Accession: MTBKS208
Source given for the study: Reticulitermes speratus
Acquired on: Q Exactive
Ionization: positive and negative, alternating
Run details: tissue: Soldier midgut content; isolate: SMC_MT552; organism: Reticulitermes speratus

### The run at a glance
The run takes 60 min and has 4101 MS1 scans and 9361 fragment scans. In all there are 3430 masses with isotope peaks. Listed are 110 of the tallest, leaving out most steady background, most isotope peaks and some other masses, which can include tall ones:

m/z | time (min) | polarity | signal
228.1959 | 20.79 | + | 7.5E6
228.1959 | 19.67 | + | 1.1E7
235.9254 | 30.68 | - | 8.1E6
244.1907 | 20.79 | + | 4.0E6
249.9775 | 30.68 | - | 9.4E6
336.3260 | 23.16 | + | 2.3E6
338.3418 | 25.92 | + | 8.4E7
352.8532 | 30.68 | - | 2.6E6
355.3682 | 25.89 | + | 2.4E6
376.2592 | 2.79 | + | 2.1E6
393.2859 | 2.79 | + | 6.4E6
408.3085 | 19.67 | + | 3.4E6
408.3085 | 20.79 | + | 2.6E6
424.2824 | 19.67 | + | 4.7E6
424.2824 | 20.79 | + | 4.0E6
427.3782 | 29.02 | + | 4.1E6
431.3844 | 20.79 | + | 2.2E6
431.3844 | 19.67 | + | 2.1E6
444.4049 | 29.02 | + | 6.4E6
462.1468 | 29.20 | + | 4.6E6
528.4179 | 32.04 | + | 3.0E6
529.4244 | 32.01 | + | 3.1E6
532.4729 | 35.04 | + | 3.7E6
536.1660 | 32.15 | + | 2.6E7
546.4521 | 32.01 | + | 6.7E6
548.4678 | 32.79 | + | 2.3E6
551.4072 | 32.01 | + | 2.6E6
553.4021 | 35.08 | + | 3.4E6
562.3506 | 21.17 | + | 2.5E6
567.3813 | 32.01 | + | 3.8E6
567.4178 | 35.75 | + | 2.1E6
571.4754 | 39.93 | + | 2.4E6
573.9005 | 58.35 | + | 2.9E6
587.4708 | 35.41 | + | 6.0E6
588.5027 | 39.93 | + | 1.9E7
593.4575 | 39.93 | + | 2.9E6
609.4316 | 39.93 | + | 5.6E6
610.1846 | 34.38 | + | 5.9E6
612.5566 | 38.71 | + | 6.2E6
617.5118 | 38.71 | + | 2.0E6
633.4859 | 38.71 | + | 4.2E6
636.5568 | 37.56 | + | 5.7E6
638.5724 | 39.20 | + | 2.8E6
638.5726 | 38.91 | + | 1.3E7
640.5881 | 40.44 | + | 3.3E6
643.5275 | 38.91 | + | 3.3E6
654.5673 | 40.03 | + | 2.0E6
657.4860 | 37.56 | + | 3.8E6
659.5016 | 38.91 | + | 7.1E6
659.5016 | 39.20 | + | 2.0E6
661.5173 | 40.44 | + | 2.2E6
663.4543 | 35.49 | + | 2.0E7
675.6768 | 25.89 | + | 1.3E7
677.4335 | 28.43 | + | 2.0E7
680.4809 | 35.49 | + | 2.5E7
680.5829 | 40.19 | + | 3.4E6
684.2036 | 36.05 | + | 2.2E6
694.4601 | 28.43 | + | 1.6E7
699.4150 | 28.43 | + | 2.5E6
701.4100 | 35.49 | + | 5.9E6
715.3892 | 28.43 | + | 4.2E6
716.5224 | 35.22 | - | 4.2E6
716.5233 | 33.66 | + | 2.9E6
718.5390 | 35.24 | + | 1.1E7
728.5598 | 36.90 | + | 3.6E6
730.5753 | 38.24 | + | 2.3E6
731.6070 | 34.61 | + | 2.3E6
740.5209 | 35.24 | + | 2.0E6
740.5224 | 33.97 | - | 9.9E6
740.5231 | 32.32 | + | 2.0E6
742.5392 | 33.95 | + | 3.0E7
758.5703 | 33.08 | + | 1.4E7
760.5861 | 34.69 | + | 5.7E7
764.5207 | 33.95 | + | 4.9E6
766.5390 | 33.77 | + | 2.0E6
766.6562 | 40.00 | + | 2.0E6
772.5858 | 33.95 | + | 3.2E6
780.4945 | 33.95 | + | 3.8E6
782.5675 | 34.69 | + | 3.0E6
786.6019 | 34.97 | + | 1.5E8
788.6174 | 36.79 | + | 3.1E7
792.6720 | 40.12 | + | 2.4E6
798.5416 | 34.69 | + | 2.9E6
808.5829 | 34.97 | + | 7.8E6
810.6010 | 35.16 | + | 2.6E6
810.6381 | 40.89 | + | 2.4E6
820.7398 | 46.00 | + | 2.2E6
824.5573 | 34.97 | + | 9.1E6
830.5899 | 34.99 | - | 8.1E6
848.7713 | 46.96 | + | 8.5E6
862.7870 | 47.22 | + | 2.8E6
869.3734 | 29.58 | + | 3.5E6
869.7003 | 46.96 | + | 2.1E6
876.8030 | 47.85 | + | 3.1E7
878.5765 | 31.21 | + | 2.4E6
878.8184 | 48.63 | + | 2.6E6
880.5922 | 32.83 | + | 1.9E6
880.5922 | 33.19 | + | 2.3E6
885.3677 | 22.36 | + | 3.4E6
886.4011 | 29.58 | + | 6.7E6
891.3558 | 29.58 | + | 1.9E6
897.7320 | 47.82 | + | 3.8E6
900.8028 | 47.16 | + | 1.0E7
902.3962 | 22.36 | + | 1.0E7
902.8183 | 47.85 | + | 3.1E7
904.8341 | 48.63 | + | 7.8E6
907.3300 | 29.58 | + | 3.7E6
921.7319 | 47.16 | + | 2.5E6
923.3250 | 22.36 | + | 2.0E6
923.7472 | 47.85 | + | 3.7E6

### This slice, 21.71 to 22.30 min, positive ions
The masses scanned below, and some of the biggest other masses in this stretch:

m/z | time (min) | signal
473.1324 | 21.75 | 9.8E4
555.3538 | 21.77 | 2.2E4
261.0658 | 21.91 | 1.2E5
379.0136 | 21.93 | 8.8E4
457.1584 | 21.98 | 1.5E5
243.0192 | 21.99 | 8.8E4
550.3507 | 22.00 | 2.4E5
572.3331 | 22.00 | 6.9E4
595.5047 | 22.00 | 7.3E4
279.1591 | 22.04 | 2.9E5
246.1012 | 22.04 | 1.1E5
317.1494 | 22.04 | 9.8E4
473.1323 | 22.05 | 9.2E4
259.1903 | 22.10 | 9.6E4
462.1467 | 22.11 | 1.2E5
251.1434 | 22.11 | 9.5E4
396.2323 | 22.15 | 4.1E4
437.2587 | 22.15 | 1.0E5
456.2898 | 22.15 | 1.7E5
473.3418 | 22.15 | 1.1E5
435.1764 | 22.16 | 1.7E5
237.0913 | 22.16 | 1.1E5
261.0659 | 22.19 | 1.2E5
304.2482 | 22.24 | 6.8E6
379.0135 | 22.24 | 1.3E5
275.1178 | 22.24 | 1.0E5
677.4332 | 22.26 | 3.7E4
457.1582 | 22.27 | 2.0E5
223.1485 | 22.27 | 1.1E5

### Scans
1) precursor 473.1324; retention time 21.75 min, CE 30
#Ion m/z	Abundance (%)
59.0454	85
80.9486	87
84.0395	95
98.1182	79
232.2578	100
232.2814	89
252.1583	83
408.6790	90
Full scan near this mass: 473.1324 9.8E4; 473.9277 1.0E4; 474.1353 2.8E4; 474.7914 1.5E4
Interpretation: Ion formula C21H26KN2O8+; adduct and structure open. Another ion of the same compound would help confirm this. Much of the strong signal is not assigned to this ion.

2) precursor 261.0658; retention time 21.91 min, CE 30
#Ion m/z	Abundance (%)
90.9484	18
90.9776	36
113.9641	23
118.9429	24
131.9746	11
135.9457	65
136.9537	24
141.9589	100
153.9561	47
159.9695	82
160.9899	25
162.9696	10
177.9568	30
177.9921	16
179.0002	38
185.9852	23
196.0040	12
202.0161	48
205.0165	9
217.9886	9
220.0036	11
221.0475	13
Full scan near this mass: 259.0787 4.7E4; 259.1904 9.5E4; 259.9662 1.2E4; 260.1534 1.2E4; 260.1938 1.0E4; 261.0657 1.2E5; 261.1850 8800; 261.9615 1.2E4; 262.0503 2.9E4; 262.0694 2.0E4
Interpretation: Likely iron adduct ion: FeC9H19NO4+. Confidence 0.83.

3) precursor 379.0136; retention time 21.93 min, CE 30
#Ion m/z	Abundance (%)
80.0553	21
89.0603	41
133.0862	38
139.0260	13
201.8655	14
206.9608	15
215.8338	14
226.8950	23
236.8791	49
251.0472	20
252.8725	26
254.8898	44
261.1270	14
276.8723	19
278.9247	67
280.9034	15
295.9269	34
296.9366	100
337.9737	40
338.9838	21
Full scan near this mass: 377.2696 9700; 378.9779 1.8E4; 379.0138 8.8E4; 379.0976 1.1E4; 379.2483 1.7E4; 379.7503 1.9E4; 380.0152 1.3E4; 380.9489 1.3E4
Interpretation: Reads as inorganic or metal-containing ion. Confidence 0.80.

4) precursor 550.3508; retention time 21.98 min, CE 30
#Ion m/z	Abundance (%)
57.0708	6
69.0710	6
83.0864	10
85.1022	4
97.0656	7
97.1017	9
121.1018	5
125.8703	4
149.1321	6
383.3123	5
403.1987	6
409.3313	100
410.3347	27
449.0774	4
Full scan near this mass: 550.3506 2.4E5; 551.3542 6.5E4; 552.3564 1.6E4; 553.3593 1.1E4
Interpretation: Ion formula C27H53NO8P+; adduct and structure open. Confidence 0.96. Likely class: Glycerophospholipids.
Peak assignments:
  m/z 57.0708 C4H9+
  m/z 69.0710 C5H9+
  m/z 83.0864 C6H11+
  m/z 85.1022 C6H13+
  m/z 97.0656 C6H9O+
  m/z 97.1017 C7H13+
  m/z 121.1018 C9H13+
  m/z 149.1321 C11H17+
  m/z 409.3313 C25H45O4+

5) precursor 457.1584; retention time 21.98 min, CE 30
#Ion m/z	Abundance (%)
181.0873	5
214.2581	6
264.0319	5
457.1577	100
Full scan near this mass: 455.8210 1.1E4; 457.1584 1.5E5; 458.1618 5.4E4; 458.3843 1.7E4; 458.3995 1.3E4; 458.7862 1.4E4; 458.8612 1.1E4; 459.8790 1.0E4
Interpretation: Ion formula C21H26N2NaO8+; adduct and structure open. Another ion of the same compound would help confirm this.

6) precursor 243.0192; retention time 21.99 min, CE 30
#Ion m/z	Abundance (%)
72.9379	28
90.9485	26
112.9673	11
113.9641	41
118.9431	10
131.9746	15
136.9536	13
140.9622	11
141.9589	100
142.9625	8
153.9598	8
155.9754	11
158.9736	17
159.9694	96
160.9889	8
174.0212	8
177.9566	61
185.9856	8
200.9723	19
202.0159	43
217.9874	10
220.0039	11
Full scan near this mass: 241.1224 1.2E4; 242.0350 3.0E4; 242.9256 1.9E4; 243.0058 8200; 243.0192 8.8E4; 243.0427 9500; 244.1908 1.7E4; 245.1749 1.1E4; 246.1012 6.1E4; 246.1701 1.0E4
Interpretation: Reads as inorganic or metal-containing ion. Confidence 0.80.

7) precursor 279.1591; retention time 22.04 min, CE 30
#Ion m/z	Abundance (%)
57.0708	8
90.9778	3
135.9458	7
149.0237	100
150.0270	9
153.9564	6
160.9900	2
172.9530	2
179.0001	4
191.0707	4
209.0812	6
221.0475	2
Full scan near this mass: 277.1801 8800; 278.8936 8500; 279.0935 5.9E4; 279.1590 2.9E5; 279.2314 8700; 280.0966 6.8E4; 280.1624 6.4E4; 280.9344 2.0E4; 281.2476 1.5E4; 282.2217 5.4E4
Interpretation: Ion C16H23O4+, likely [M+H]+ of C16H22O4; structure open. A better scan would help confirm this. Confidence 0.93.
Peak assignments:
  m/z 57.0708 C4H9+
  m/z 149.0237 C8H5O3+
  m/z 191.0707 C11H11O3+ loss of C5H12O
  m/z 209.0812 C11H13O4+ loss of C5H10

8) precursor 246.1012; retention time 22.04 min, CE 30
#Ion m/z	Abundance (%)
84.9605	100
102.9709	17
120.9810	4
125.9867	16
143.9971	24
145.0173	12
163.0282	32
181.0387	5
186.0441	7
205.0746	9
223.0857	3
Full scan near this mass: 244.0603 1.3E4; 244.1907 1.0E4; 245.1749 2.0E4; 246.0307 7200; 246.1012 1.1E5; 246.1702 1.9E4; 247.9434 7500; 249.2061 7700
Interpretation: Likely calcium adduct ion: CaC9H20NO4+. Confidence 0.85.

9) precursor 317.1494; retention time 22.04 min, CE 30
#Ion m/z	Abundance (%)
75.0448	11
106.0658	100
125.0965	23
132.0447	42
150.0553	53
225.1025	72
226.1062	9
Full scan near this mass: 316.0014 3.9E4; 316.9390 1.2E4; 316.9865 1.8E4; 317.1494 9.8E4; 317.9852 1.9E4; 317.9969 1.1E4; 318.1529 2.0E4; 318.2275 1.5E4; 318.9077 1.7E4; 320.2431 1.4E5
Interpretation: Ion C17H21N2O4+, likely [M+H]+ of C17H20N2O4; structure open. Confidence 0.73.
Chance of each structure for C17H20N2O4 [M+H]+:
  Nc1ccc(Cc2ccc(NC(=O)OCC(O)CO)cc2)cc1 (in silico) (0.18)
  other (0.82)
Peak assignments:
  m/z 75.0448 C3H7O2+
  m/z 106.0658 C7H8N+
  m/z 125.0965 C8H13O+
  m/z 132.0447 C8H6NO+
  m/z 150.0553 C8H8NO2+
  m/z 225.1025 C14H13N2O+ loss of C3H8O3

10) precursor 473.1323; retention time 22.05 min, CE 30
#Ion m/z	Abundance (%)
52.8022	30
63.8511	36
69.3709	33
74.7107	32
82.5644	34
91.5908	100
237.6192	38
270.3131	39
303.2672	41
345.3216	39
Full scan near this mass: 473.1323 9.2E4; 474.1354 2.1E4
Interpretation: Ion formula C21H26KN2O8+; adduct and structure open. Another ion of the same compound would help confirm this. Much of the strong signal is not assigned to this ion.

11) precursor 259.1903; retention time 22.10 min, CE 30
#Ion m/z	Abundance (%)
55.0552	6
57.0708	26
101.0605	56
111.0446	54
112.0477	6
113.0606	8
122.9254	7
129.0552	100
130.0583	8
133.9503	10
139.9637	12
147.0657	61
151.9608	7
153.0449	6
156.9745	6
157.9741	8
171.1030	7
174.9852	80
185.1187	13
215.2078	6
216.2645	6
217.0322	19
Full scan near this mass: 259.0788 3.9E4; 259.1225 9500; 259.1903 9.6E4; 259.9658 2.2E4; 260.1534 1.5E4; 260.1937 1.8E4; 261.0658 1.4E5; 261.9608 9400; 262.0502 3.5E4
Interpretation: Tentatively dibutyladipate, CCCCOC(=O)CCCCC(=O)OCCCC (C14H26O4, [M+H]+). Confidence 0.54.
Chance of each structure for C14H26O4 [M+H]+:
  dibutyladipate, CCCCOC(=O)CCCCC(=O)OCCCC (0.54)
  Diisobutyl adipate, CC(C)COC(=O)CCCCC(=O)OCC(C)C (0.19)
  other (0.27)
Peak assignments:
  m/z 55.0552 C4H7+
  m/z 57.0708 C4H9+
  m/z 101.0605 C5H9O2+
  m/z 111.0446 C6H7O2+
  m/z 113.0606 C6H9O2+
  m/z 129.0552 C6H9O3+
  m/z 147.0657 C6H11O4+
  m/z 171.1030 C9H15O3+ loss of C5H12O
  m/z 185.1187 C10H17O3+ loss of C4H10O

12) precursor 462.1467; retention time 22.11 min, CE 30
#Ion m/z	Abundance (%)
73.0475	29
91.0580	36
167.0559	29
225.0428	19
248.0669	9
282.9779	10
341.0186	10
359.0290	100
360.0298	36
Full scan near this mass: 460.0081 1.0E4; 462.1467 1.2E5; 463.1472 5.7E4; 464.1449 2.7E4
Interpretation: Reads as siloxane background ion. Confidence 0.95.

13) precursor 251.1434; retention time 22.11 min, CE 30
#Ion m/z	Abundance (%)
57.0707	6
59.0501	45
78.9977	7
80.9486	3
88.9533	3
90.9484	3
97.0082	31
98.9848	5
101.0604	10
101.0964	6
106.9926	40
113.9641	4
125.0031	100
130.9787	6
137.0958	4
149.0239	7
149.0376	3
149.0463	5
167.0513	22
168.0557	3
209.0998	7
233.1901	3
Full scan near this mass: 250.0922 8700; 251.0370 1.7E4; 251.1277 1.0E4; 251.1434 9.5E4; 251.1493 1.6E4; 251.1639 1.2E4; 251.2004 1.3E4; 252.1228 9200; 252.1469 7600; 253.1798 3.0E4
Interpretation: Unknown.

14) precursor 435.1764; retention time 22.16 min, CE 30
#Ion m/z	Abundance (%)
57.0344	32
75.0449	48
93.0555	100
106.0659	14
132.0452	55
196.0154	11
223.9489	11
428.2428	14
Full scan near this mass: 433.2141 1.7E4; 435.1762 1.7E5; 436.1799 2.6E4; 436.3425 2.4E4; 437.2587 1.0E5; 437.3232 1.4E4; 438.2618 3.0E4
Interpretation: Best ion formula, uncertain: C21H27N2O8+. Confidence 0.63.
Chance of each structure for C21H26N2O8 [M+H]+:
  O=C(Nc1ccc(Cc2ccc(NC(=O)OCC(O)CO)cc2)cc1)OCC(O)CO (in silico) (0.18)
  other (0.82)
Peak assignments:
  m/z 57.0344 C3H5O+
  m/z 75.0449 C3H7O2+
  m/z 93.0555 C3H9O3+
  m/z 106.0659 C7H8N+
  m/z 132.0452 C8H6NO+

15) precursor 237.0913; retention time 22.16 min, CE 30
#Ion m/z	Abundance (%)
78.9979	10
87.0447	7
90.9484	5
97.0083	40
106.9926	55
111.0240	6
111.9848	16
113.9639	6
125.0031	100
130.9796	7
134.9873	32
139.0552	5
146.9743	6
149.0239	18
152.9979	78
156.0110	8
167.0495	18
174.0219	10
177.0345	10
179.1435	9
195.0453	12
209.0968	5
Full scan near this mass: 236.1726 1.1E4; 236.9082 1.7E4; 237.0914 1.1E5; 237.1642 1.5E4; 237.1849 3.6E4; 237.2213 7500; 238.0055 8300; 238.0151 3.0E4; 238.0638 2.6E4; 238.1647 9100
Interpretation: Precursor loses C3H6 to 195.0453.

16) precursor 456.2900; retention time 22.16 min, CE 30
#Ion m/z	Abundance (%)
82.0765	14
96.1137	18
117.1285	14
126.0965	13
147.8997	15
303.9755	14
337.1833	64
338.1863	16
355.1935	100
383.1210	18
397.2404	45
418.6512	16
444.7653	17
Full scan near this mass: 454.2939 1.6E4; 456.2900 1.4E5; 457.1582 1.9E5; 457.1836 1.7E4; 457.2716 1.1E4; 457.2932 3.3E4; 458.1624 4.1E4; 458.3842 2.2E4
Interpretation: Tentative formulas, best first: C31H38NO2+ 0.37.

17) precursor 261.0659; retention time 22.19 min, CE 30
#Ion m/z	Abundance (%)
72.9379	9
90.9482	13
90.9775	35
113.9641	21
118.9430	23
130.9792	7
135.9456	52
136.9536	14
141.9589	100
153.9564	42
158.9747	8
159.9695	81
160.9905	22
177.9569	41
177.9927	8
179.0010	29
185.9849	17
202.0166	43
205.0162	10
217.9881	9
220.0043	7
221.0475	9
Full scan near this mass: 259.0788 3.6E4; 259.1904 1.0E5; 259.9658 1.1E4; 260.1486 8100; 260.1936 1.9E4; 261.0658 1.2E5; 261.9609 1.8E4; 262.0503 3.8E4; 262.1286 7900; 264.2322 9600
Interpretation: Likely iron adduct ion: FeC9H19NO4+. Confidence 0.83.

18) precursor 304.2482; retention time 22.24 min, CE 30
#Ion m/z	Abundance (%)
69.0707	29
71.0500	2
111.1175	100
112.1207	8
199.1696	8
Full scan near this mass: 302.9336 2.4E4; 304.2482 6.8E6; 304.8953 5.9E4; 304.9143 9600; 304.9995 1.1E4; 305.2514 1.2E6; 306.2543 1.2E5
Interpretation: [M+NH4]+ of C16H30O4, probably 2,2,4-Trimethyl-1,3-pentadienol diisobutyrate, CC(C)C(=O)OCC(C)(C)C(OC(=O)C(C)C)C(C)C. Confidence 0.87. Likely class: Carboxylic acids and derivatives.
Chance of each structure for C16H30O4 [M+NH4]+:
  2,2,4-Trimethyl-1,3-pentadienol diisobutyrate, CC(C)C(=O)OCC(C)(C)C(OC(=O)C(C)C)C(C)C (0.87)
  (3-butanoyloxy-2,2,4-trimethylpentyl) butanoate, CCCC(=O)OCC(C)(C)C(OC(=O)CCC)C(C)C (0.04)
  other (0.09)
Peak assignments:
  m/z 69.0707 C5H9+
  m/z 111.1175 C8H15+
  m/z 199.1696 C12H23O2+

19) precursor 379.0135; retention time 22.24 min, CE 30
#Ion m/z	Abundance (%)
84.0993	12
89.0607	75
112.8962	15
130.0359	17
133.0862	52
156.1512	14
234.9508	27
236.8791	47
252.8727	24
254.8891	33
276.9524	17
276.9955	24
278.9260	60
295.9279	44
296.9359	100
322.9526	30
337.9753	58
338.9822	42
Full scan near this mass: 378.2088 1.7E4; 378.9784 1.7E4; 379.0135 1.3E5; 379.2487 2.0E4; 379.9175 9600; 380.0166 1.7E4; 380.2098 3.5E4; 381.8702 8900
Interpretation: Reads as inorganic or metal-containing ion. Confidence 0.80.

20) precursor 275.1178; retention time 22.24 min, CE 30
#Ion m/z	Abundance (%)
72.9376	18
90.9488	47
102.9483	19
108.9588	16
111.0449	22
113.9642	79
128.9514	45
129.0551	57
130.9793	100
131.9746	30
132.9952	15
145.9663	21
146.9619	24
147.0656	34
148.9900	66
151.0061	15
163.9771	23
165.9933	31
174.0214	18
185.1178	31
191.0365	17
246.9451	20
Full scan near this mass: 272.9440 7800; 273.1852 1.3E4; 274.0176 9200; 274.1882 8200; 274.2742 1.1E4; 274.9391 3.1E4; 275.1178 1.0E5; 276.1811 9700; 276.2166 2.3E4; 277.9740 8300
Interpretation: Likely iron adduct ion: FeC11H25NO3+. Confidence 0.91.

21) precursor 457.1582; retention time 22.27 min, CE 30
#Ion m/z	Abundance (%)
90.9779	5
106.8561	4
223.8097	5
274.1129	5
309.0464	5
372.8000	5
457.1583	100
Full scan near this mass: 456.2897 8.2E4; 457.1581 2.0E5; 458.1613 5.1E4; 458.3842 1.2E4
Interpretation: Ion formula C21H26N2NaO8+; adduct and structure open. Another ion of the same compound would help confirm this.

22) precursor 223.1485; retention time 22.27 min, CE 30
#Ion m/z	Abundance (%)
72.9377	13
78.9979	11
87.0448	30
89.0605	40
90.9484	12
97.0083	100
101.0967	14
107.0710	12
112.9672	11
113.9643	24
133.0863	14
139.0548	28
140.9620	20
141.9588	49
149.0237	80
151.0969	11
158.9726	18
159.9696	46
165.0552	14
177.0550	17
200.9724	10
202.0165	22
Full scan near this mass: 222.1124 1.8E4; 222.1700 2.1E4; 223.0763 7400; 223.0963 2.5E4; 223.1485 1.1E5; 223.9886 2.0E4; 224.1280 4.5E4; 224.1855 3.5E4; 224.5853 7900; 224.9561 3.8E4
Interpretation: No annotation.

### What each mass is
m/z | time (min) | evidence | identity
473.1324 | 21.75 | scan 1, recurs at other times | probably C21H26KN2O8+ (the spectrum may be mixed) (perhaps background, or a peak's tail)
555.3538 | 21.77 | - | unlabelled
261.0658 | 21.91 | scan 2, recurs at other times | probably an iron adduct ion (perhaps background, or a peak's tail)
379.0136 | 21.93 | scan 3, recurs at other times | probably an inorganic or metal-containing ion (perhaps background, or a peak's tail)
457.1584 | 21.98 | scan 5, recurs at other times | probably C21H26N2NaO8+ (perhaps background, or a peak's tail)
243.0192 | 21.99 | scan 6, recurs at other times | probably an inorganic or metal-containing ion (perhaps background, or a peak's tail)
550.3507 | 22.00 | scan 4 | C27H53NO8P+
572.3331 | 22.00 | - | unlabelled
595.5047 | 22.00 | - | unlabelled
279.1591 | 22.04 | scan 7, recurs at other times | probably C16H22O4 [M+H]+ (perhaps background, or a peak's tail)
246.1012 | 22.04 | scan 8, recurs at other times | probably a calcium adduct ion (perhaps background, or a peak's tail)
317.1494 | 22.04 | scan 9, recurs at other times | probably C17H20N2O4 [M+H]+ (perhaps background, or a peak's tail)
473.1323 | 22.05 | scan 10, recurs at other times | probably C21H26KN2O8+ (the spectrum may be mixed) (perhaps background, or a peak's tail)
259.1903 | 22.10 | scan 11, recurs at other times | tentatively dibutyladipate, C14H26O4 [M+H]+, usually a lab contaminant (perhaps background, or a peak's tail)
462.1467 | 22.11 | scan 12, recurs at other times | probably a siloxane background ion (perhaps background, or a peak's tail)
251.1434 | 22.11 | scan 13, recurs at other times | unlabelled (perhaps background, or a peak's tail)
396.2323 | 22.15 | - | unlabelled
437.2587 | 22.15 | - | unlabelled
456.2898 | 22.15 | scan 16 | unlabelled
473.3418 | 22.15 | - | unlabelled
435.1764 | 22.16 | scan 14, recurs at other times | tentatively C21H27N2O8+ (perhaps background, or a peak's tail)
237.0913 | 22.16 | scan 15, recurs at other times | unlabelled (perhaps background, or a peak's tail)
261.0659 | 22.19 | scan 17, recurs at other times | probably an iron adduct ion (perhaps background, or a peak's tail)
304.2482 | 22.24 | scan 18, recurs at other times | likely 2,2,4-Trimethyl-1,3-pentadienol diisobutyrate, C16H30O4 [M+NH4]+, usually a lab contaminant (perhaps background, or a peak's tail)
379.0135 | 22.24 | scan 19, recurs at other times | probably an inorganic or metal-containing ion (perhaps background, or a peak's tail)
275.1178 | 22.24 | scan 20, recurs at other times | probably an iron adduct ion (perhaps background, or a peak's tail)
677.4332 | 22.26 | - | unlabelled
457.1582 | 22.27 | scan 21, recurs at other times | probably C21H26N2NaO8+ (perhaps background, or a peak's tail)
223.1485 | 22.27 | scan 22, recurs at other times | unlabelled (perhaps background, or a peak's tail)